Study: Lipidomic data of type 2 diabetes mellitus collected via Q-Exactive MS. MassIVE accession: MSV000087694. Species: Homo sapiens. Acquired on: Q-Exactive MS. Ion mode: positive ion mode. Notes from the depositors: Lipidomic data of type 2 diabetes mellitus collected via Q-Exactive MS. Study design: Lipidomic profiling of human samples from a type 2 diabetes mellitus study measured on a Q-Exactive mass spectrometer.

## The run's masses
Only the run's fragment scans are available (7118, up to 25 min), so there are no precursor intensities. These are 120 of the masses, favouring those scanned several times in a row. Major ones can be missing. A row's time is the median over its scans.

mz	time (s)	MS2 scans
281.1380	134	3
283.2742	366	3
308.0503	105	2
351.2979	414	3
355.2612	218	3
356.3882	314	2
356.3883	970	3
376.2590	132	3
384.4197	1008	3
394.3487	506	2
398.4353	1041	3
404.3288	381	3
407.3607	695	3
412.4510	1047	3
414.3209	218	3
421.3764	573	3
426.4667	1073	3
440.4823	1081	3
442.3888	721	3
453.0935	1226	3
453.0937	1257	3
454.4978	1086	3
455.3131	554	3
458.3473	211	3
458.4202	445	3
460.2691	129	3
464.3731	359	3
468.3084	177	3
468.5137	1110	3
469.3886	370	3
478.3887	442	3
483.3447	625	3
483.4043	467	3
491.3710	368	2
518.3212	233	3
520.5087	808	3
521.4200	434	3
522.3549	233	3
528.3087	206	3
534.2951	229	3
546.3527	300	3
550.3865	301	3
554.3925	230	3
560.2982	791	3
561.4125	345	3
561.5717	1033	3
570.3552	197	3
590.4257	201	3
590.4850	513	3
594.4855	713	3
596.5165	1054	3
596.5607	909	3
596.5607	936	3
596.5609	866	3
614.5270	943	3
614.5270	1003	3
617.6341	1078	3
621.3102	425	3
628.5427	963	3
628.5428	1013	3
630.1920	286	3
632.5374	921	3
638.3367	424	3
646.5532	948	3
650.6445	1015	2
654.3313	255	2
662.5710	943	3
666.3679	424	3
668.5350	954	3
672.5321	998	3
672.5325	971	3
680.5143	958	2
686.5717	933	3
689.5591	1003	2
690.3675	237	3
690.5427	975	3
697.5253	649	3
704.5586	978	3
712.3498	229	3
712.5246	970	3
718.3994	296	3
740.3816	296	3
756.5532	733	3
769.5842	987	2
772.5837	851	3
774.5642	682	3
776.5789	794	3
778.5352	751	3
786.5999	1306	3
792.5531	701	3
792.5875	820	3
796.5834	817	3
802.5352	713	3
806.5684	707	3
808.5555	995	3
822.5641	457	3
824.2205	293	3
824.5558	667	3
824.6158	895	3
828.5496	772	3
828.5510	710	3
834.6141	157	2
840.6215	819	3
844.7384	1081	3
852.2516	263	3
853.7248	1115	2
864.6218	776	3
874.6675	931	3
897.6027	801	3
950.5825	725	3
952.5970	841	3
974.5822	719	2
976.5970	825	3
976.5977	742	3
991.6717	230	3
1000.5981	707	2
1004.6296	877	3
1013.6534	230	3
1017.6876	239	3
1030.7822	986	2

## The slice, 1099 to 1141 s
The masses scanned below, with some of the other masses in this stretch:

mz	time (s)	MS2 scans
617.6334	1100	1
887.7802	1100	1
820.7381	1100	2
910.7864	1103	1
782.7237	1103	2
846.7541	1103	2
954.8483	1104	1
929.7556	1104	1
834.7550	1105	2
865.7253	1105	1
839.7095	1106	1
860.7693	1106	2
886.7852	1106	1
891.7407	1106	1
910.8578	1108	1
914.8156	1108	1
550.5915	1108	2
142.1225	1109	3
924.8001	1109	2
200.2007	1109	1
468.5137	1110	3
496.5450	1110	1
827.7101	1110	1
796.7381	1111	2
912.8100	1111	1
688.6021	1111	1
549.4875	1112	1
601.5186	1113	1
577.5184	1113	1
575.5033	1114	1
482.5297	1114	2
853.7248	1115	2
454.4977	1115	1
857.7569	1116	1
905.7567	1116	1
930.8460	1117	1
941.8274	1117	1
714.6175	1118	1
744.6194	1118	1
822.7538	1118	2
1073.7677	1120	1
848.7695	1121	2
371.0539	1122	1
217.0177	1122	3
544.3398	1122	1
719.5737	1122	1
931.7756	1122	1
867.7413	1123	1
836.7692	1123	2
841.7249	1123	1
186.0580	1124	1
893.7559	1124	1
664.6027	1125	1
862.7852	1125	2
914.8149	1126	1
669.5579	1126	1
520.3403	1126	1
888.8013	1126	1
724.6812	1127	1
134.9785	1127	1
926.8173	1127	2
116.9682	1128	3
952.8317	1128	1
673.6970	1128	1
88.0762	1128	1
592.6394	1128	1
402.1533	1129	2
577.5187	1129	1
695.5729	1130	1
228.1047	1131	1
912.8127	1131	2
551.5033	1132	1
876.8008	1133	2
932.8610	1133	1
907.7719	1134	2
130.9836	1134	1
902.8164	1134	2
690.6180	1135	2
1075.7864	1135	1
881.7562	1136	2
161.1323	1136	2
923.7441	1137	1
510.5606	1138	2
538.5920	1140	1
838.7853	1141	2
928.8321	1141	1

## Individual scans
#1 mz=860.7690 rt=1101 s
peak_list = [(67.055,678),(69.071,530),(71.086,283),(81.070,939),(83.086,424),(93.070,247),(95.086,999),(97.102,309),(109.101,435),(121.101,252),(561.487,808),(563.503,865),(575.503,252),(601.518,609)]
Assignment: Fragment formulas: 95.086 C7H11+, 81.070 C6H9+. Lipid: TG 51:3 (C54H98O6, [M+NH4]+). Sum composition; the individual chains are not resolved.

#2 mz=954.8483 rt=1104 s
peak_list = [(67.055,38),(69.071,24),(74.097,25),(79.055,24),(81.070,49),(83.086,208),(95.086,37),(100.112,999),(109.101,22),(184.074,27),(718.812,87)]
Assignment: Peaks explained: 83.086 C6H11+, 81.070 C6H9+. The ion is C61H112NO6+. Confidence 0.97. Class: Glycerolipids.

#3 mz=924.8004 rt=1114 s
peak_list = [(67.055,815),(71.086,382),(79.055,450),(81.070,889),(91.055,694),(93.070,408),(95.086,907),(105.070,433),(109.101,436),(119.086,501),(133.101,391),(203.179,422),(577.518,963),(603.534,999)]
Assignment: Fragment formulas: 95.086 C7H11+, 91.055 C7H7+, 81.070 C6H9+, 67.055 C5H7+. triacylglycerol; TG 56:6; C59H102O6; [M+NH4]+.

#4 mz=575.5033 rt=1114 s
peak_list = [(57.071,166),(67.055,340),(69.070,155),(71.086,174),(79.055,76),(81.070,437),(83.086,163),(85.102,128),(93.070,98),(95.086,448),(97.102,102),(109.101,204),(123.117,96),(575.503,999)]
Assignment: Fragments: 95.086 C7H11+, 81.070 C6H9+, 67.055 C5H7+. The ion is C37H67O4+. Confidence 1.00. Class: Glycerolipids.

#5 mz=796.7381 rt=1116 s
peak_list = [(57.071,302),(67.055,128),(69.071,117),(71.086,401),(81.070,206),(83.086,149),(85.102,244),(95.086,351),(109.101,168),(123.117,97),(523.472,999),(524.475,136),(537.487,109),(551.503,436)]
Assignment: Assigned ions: 109.101 C8H13+, 95.086 C7H11+, 85.102 C6H13+, 81.070 C6H9+, 71.086 C5H11+, 57.071 C4H9+. [M+NH4]+ of TG 46:0, C49H94O6 (rule-based lipid annotation). Only the total of carbons and double bonds is known.

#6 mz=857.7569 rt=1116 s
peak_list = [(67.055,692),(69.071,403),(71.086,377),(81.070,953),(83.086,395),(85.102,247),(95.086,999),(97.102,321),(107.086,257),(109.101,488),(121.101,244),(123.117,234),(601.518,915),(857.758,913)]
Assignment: Assigned product ions: 109.101 C8H13+, 95.086 C7H11+, 81.070 C6H9+, 67.055 C5H7+. Ion C55H101O6+, likely [M+H]+ of C55H100O6; structure open. Confidence 0.84.

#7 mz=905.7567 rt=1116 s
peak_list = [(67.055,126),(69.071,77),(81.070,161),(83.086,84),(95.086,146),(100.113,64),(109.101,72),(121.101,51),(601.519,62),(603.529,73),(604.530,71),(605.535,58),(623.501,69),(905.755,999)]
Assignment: Fragment formulas: 95.086 C7H11+, 81.070 C6H9+. Ion formula probably C57H102NaO6+.

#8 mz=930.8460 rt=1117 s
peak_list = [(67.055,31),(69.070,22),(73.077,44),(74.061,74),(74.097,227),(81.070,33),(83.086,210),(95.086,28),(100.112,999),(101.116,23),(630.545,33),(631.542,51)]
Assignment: Ion formula probably C59H112NO6+. Confidence 0.85. Class: Glycerolipids. A better scan would help confirm this.

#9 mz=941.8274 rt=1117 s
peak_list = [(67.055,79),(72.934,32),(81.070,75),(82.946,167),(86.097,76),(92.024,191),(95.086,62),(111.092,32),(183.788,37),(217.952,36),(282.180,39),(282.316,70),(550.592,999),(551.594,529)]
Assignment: The ion is C59H109N2O6+. This ion alone may not settle the call. Confidence 0.96.

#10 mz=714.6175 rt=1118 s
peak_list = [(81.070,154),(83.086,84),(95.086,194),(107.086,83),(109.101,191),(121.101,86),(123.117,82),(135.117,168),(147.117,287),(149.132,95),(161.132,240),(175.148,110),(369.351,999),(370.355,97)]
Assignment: Fragment formulas: 161.132 C12H17+, 147.117 C11H15+, 135.117 C10H15+, 109.101 C8H13+, 95.086 C7H11+, 81.070 C6H9+. [M+NH4]+ of CE 22:6, C49H76O2 (rule-based lipid annotation). The chain is known only by its carbons and double bonds.

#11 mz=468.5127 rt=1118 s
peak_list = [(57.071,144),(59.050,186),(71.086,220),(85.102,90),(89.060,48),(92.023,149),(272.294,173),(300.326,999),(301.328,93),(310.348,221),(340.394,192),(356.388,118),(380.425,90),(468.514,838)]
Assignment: Fragment formulas: 310.348 C21H44N+, 300.326 C19H42NO+, 71.086 C5H11+. The ion is C31H66NO+. Confidence 0.99. Class: Organonitrogen compounds.

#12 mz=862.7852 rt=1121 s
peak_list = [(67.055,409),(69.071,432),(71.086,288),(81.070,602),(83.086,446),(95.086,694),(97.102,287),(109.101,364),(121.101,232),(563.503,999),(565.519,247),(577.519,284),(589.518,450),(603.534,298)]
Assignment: Fragments: 95.086 C7H11+, 83.086 C6H11+, 81.070 C6H9+, 69.071 C5H9+. [M+NH4]+ of TG 51:2, C54H100O6 (rule-based lipid annotation).

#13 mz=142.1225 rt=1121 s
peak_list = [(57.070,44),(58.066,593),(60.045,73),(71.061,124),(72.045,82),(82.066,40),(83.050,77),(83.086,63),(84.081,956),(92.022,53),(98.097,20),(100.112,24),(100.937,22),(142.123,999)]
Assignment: Assigned ions: 84.081 C5H10N+, 83.086 C6H11+, 83.050 C5H7O+, 72.045 C3H6NO+, 60.045 C2H6NO+, 58.066 C3H8N+. Ion C8H16NO+, likely [M+H]+ of C8H15NO; structure open. Confidence 0.71.

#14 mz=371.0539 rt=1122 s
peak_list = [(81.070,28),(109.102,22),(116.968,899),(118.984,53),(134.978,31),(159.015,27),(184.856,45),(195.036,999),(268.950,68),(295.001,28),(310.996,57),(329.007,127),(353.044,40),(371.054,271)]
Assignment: Reads as metal adduct ion. Confidence 0.78.

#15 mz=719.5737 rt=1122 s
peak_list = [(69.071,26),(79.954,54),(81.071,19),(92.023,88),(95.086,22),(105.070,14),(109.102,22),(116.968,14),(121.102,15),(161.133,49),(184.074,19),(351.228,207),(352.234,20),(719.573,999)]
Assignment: Elutes with scan 10, and the two masses fit one molecule, C49H76O2, as [M+NH4]+ there and [M+Na]+ here. That would make the ion C49H76NaO2+.

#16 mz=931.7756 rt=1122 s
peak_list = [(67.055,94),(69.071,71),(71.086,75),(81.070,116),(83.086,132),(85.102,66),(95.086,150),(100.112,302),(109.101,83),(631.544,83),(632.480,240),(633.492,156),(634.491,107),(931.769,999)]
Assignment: Fragments with one fitting formula: 100.112 C6H14N+, 95.086 C7H11+, 83.086 C6H11+, 81.070 C6H9+, 67.055 C5H7+. Formula: undetermined. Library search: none.

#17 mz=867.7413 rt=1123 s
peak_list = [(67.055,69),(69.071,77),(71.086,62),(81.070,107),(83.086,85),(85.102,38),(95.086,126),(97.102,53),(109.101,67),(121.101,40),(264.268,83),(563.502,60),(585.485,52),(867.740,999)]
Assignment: Appears at about the same time as scan 12, and together they fit one molecule, C54H100O6, as [M+NH4]+ there and [M+Na]+ here. So this ion is probably C54H100NaO6+.

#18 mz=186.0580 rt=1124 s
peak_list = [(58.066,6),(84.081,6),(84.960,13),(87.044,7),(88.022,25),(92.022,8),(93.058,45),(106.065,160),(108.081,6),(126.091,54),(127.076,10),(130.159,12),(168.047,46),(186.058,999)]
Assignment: Mass differences fit H2O to 168.047. Ion formula probably C8H12NO2S+. The call may need more than this one scan. Confidence 0.84.

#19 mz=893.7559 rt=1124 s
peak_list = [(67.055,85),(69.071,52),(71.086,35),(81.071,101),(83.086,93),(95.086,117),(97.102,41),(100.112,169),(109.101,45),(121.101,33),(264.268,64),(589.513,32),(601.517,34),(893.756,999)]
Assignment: Assigned product ions: 95.086 C7H11+, 83.086 C6H11+, 81.071 C6H9+. The ion is C56H102NaO6+. Confidence 0.94. Class: Glycerolipids.

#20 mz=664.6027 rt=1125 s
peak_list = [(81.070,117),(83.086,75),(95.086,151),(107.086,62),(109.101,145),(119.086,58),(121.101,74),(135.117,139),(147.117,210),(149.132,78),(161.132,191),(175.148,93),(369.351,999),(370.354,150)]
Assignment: Assigned ions: 161.132 C12H17+, 147.117 C11H15+, 95.086 C7H11+. Lipid: CE 18:3 (C45H74O2, [M+NH4]+).

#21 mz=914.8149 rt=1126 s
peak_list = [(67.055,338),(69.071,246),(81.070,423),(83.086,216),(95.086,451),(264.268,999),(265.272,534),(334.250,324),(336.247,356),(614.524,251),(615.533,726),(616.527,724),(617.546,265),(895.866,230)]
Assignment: Assigned ions: 95.086 C7H11+, 81.070 C6H9+, 69.071 C5H9+, 67.055 C5H7+. Ion formula probably C58H108NO6+.

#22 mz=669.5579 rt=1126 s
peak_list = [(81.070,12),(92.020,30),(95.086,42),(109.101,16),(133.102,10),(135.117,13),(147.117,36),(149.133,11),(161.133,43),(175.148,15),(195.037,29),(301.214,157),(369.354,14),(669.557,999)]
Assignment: Comes out with scan 20, and the two masses fit one molecule, C45H74O2, as [M+NH4]+ there and [M+Na]+ here. Assigned product ions: 301.214 C18H30NaO2+, 161.133 C12H17+, 95.086 C7H11+. Tentatively the lipid CE 18:3 (C45H74O2, [M+Na]+). Confidence 0.51.

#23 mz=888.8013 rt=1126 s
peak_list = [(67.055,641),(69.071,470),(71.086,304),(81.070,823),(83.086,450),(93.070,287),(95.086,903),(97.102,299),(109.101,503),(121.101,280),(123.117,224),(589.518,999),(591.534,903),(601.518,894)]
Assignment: Assigned ions: 109.101 C8H13+, 95.086 C7H11+, 83.086 C6H11+, 81.070 C6H9+, 69.071 C5H9+, 67.055 C5H7+. Level 3: TG 53:3 | C56H102O6 | [M+NH4]+.

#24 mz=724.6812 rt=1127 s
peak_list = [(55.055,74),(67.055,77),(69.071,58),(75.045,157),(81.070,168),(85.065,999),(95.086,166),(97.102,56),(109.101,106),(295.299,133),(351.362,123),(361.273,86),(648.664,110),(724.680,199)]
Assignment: Assigned ions: 95.086 C7H11+, 85.065 C5H9O+, 81.070 C6H9+, 75.045 C3H7O2+. Ion formula probably C45H90NO5+. Confidence 0.83.

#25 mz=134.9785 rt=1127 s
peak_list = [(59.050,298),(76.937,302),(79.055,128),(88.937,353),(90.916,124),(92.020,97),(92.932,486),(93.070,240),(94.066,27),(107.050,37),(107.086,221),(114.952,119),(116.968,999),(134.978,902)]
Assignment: Reads as inorganic or metal-containing ion. Confidence 0.80.

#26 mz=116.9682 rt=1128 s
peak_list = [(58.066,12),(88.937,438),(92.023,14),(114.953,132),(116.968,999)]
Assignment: Reads as inorganic or metal-containing ion. Confidence 0.80.

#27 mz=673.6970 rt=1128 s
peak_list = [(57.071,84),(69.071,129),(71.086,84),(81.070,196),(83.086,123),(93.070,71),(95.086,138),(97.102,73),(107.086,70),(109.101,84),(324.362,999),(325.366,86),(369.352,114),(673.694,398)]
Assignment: Fragments with one fitting formula: 109.101 C8H13+, 95.086 C7H11+, 83.086 C6H11+, 81.070 C6H9+, 69.071 C5H9+. Formula: undetermined. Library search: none.

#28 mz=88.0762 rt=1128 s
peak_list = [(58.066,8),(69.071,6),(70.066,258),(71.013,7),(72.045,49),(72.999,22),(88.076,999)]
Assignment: Mass differences fit H2O to 70.066. Peaks explained: 72.045 C3H6NO+, 70.066 C4H8N+. The ion is C4H10NO+. Confidence 0.92.
Chance of each structure:
- Diethanolamine, OCCNCCO as [M+H-H2O]+, p=28%
- 1,2-dimethylaziridin-2-ol, CN1CC1(C)O as [M+H]+, p=5%
- 2-(1-Aziridinyl)ethanol, OCCN1CC1 as [M+H]+, p=4%
- other, p=63%

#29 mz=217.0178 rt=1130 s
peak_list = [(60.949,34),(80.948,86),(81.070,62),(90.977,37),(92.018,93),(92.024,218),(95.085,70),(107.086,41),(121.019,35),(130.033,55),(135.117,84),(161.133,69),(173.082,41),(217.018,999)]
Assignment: Reads as inorganic or metal-containing ion. A better scan would help confirm this. Confidence 0.78.

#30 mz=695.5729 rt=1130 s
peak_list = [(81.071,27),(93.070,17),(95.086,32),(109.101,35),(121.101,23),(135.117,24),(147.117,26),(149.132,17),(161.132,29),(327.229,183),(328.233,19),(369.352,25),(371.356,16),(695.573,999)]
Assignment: Peaks explained: 369.352 C27H45+, 161.132 C12H17+, 147.117 C11H15+, 109.101 C8H13+, 95.086 C7H11+, 81.071 C6H9+. Ion formula probably C47H76NaO2+. Confidence 0.89. Class: Steroids and steroid derivatives.

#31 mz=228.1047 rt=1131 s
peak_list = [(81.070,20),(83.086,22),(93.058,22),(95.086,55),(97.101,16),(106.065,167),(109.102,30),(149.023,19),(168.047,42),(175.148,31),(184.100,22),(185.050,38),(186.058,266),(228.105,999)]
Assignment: Mass differences fit C3H6 to 186.058. Ion formula probably C11H18NO2S+. The call may need more than this one scan. Confidence 0.72.

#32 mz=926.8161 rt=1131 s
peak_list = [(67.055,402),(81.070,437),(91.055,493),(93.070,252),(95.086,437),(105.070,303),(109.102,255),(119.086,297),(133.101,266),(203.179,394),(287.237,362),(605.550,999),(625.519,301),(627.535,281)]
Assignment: Peaks explained: 605.550 C39H73O4+, 91.055 C7H7+, 81.070 C6H9+. Level 3: TG 56:5 | C59H104O6 | [M+NH4]+.

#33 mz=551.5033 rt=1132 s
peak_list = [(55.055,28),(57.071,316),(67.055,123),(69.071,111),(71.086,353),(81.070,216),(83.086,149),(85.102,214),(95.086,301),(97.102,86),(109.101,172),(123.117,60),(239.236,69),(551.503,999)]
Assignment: Assigned product ions: 95.086 C7H11+, 81.070 C6H9+, 71.086 C5H11+, 57.071 C4H9+. The ion is C35H67O4+. Confidence 1.00. Class: Glycerolipids.

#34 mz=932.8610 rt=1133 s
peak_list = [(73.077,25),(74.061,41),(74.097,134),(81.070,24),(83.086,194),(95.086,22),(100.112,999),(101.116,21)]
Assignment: Fragments with one fitting formula: 100.112 C6H14N+, 83.086 C6H11+, 74.097 C4H12N+. Formula: undetermined. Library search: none.

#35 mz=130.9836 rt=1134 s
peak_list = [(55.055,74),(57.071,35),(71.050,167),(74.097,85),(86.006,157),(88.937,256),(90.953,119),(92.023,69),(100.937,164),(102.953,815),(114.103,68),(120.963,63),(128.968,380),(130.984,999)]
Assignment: Mass differences fit C2H4 to 102.953, C3H6 to 88.937. Formula: undetermined. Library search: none.

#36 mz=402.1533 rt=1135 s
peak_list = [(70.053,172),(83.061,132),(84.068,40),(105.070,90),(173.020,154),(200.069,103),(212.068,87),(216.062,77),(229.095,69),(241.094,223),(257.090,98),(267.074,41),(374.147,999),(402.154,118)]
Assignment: Fragments with one fitting formula: 105.070 C8H9+, 83.061 C4H7N2+. Formula: undetermined. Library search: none.

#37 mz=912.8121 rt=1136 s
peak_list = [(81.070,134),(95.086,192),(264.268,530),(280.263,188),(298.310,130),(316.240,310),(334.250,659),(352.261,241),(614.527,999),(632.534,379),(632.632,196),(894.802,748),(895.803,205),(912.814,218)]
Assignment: Fragments with one fitting formula: 95.086 C7H11+, 81.070 C6H9+. Formula: undetermined. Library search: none.

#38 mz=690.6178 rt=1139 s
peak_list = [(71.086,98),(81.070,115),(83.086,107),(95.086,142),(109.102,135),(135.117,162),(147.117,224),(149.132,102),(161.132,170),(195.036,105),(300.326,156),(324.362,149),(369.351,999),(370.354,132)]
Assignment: Fragment formulas: 161.132 C12H17+, 147.117 C11H15+, 135.117 C10H15+, 95.086 C7H11+. cholesteryl ester; CE 20:4; C47H76O2; [M+NH4]+.

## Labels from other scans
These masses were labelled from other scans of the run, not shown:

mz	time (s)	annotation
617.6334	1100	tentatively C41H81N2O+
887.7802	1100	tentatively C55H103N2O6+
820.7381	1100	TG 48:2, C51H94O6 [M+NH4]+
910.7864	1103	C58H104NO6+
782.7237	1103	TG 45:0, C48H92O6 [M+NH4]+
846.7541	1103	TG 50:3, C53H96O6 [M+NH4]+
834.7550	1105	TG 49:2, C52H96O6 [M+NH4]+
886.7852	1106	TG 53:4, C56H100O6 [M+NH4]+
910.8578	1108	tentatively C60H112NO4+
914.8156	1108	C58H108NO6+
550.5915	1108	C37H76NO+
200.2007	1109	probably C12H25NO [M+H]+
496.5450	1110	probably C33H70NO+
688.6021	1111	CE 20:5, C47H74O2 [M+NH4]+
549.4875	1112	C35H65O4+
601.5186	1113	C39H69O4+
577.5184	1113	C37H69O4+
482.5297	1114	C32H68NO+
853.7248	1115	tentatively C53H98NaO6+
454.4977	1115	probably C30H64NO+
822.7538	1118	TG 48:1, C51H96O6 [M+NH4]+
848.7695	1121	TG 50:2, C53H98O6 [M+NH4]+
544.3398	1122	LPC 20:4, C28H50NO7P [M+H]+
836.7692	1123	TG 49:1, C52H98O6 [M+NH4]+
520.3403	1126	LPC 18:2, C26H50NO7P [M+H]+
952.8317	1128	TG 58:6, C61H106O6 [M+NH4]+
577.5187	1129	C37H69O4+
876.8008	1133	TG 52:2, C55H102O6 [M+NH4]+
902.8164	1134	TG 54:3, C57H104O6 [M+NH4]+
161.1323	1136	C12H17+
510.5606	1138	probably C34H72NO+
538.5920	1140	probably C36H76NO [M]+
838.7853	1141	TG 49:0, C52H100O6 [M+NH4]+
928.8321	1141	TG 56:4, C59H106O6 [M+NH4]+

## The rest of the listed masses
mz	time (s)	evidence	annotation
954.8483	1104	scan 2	C61H112NO6+
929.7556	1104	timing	probably [M+Na]+ of the molecule that gives 924.8001 (TG 56:6)
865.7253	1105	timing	probably [M+Na]+ of the molecule that gives 860.7693 (TG 51:3)
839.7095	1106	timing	probably [M+Na]+ of the molecule that gives 834.7550 (TG 49:2)
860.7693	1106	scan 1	TG 51:3, C54H98O6 [M+NH4]+
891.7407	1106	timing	probably [M+Na]+ of the molecule that gives 886.7852 (TG 53:4)
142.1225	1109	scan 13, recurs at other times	probably C8H15NO [M+H]+ (perhaps background, or a peak's tail)
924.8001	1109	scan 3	TG 56:6, C59H102O6 [M+NH4]+
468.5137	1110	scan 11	C31H66NO+
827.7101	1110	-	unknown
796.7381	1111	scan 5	TG 46:0, C49H94O6 [M+NH4]+
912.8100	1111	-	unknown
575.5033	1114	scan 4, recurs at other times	C37H67O4+ (perhaps background, or a peak's tail)
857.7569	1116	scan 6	probably C55H100O6 [M+H]+
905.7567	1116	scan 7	tentatively C57H102NaO6+
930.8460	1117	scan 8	tentatively C59H112NO6+
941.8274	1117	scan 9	probably C59H109N2O6+
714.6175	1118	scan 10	CE 22:6, C49H76O2 [M+NH4]+
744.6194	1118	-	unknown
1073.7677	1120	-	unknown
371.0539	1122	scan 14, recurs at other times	probably a metal adduct ion (perhaps background, or a peak's tail)
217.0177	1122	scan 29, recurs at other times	probably an inorganic or metal-containing ion (perhaps background, or a peak's tail)
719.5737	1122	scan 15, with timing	probably [M+Na]+ of the molecule that gives 714.6175 (CE 22:6)
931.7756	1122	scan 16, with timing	probably [M+Na]+ of the molecule that gives 926.8173 (TG 56:5)
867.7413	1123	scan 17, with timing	probably [M+Na]+ of the molecule that gives 862.7852 (TG 51:2)
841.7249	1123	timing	probably [M+Na]+ of the molecule that gives 836.7692 (TG 49:1)
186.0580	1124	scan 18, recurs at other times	tentatively C8H12NO2S+ (perhaps background, or a peak's tail)
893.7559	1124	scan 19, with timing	probably [M+Na]+ of the molecule that gives 888.8013 (TG 53:3)
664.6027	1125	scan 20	CE 18:3, C45H74O2 [M+NH4]+
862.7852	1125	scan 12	TG 51:2, C54H100O6 [M+NH4]+
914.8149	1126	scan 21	tentatively C58H108NO6+
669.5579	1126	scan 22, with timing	probably [M+Na]+ of the molecule that gives 664.6027 (CE 18:3)
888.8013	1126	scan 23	TG 53:3, C56H102O6 [M+NH4]+
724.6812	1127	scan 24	tentatively C45H90NO5+
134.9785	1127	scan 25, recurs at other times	probably an inorganic or metal-containing ion (perhaps background, or a peak's tail)
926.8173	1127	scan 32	TG 56:5, C59H104O6 [M+NH4]+
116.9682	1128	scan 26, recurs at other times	probably an inorganic or metal-containing ion (perhaps background, or a peak's tail)
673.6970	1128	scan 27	unknown
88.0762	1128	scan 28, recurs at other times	C4H10NO+ (perhaps background, or a peak's tail)
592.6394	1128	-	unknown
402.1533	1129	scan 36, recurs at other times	unknown (perhaps background, or a peak's tail)
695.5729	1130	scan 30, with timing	probably [M+Na]+ of the molecule that gives 690.6180 (CE 20:4)
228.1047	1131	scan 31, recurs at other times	tentatively C11H18NO2S+ (perhaps background, or a peak's tail)
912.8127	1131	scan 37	unknown
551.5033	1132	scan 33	C35H67O4+
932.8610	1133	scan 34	unknown
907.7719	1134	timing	probably [M+Na]+ of the molecule that gives 902.8164 (TG 54:3)
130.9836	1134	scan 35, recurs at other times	unknown (perhaps background, or a peak's tail)
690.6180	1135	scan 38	CE 20:4, C47H76O2 [M+NH4]+
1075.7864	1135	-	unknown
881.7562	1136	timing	probably [M+Na]+ of the molecule that gives 876.8008 (TG 52:2)
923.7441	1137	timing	probably [M+K]+ of the molecule that gives 902.8164 (TG 54:3)

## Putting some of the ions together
- At 1105 s, 2 masses probably come from one molecule, TG 49:2 (C52H96O6): 834.7550 [M+NH4]+ and 839.7095 [M+Na]+.
- At 1106 s, 2 masses probably come from one molecule, TG 51:3 (C54H98O6): 860.7693 [M+NH4]+ and 865.7253 [M+Na]+.
- At 1106 s, 2 masses probably come from one molecule, TG 53:4 (C56H100O6): 886.7852 [M+NH4]+ and 891.7407 [M+Na]+.
- At 1109 s, 2 masses probably come from one molecule, TG 56:6 (C59H102O6): 924.8001 [M+NH4]+ and 929.7556 [M+Na]+.
- At 1118 s, 2 masses probably come from one molecule, CE 22:6 (C49H76O2): 714.6175 [M+NH4]+ and 719.5737 [M+Na]+.
- At 1123 s, 2 masses probably come from one molecule, TG 49:1 (C52H98O6): 836.7692 [M+NH4]+ and 841.7249 [M+Na]+.
- At 1125 s, 2 masses probably come from one molecule, CE 18:3 (C45H74O2): 664.6027 [M+NH4]+ and 669.5579 [M+Na]+.
- At 1125 s, 2 masses probably come from one molecule, TG 51:2 (C54H100O6): 862.7852 [M+NH4]+ and 867.7413 [M+Na]+.
- At 1126 s, 2 masses probably come from one molecule, TG 53:3 (C56H102O6): 888.8013 [M+NH4]+ and 893.7559 [M+Na]+.
- At 1127 s, 2 masses probably come from one molecule, TG 56:5 (C59H104O6): 926.8173 [M+NH4]+ and 931.7756 [M+Na]+.
- At 1133 s, 2 masses probably come from one molecule, TG 52:2 (C55H102O6): 876.8008 [M+NH4]+ and 881.7562 [M+Na]+.
- At 1134 s, 3 masses probably come from one molecule, TG 54:3 (C57H104O6): 902.8164 [M+NH4]+, 907.7719 [M+Na]+ and 923.7441 [M+K]+.
- At 1135 s, 2 masses probably come from one molecule, CE 20:4 (C47H76O2): 690.6180 [M+NH4]+ and 695.5729 [M+Na]+.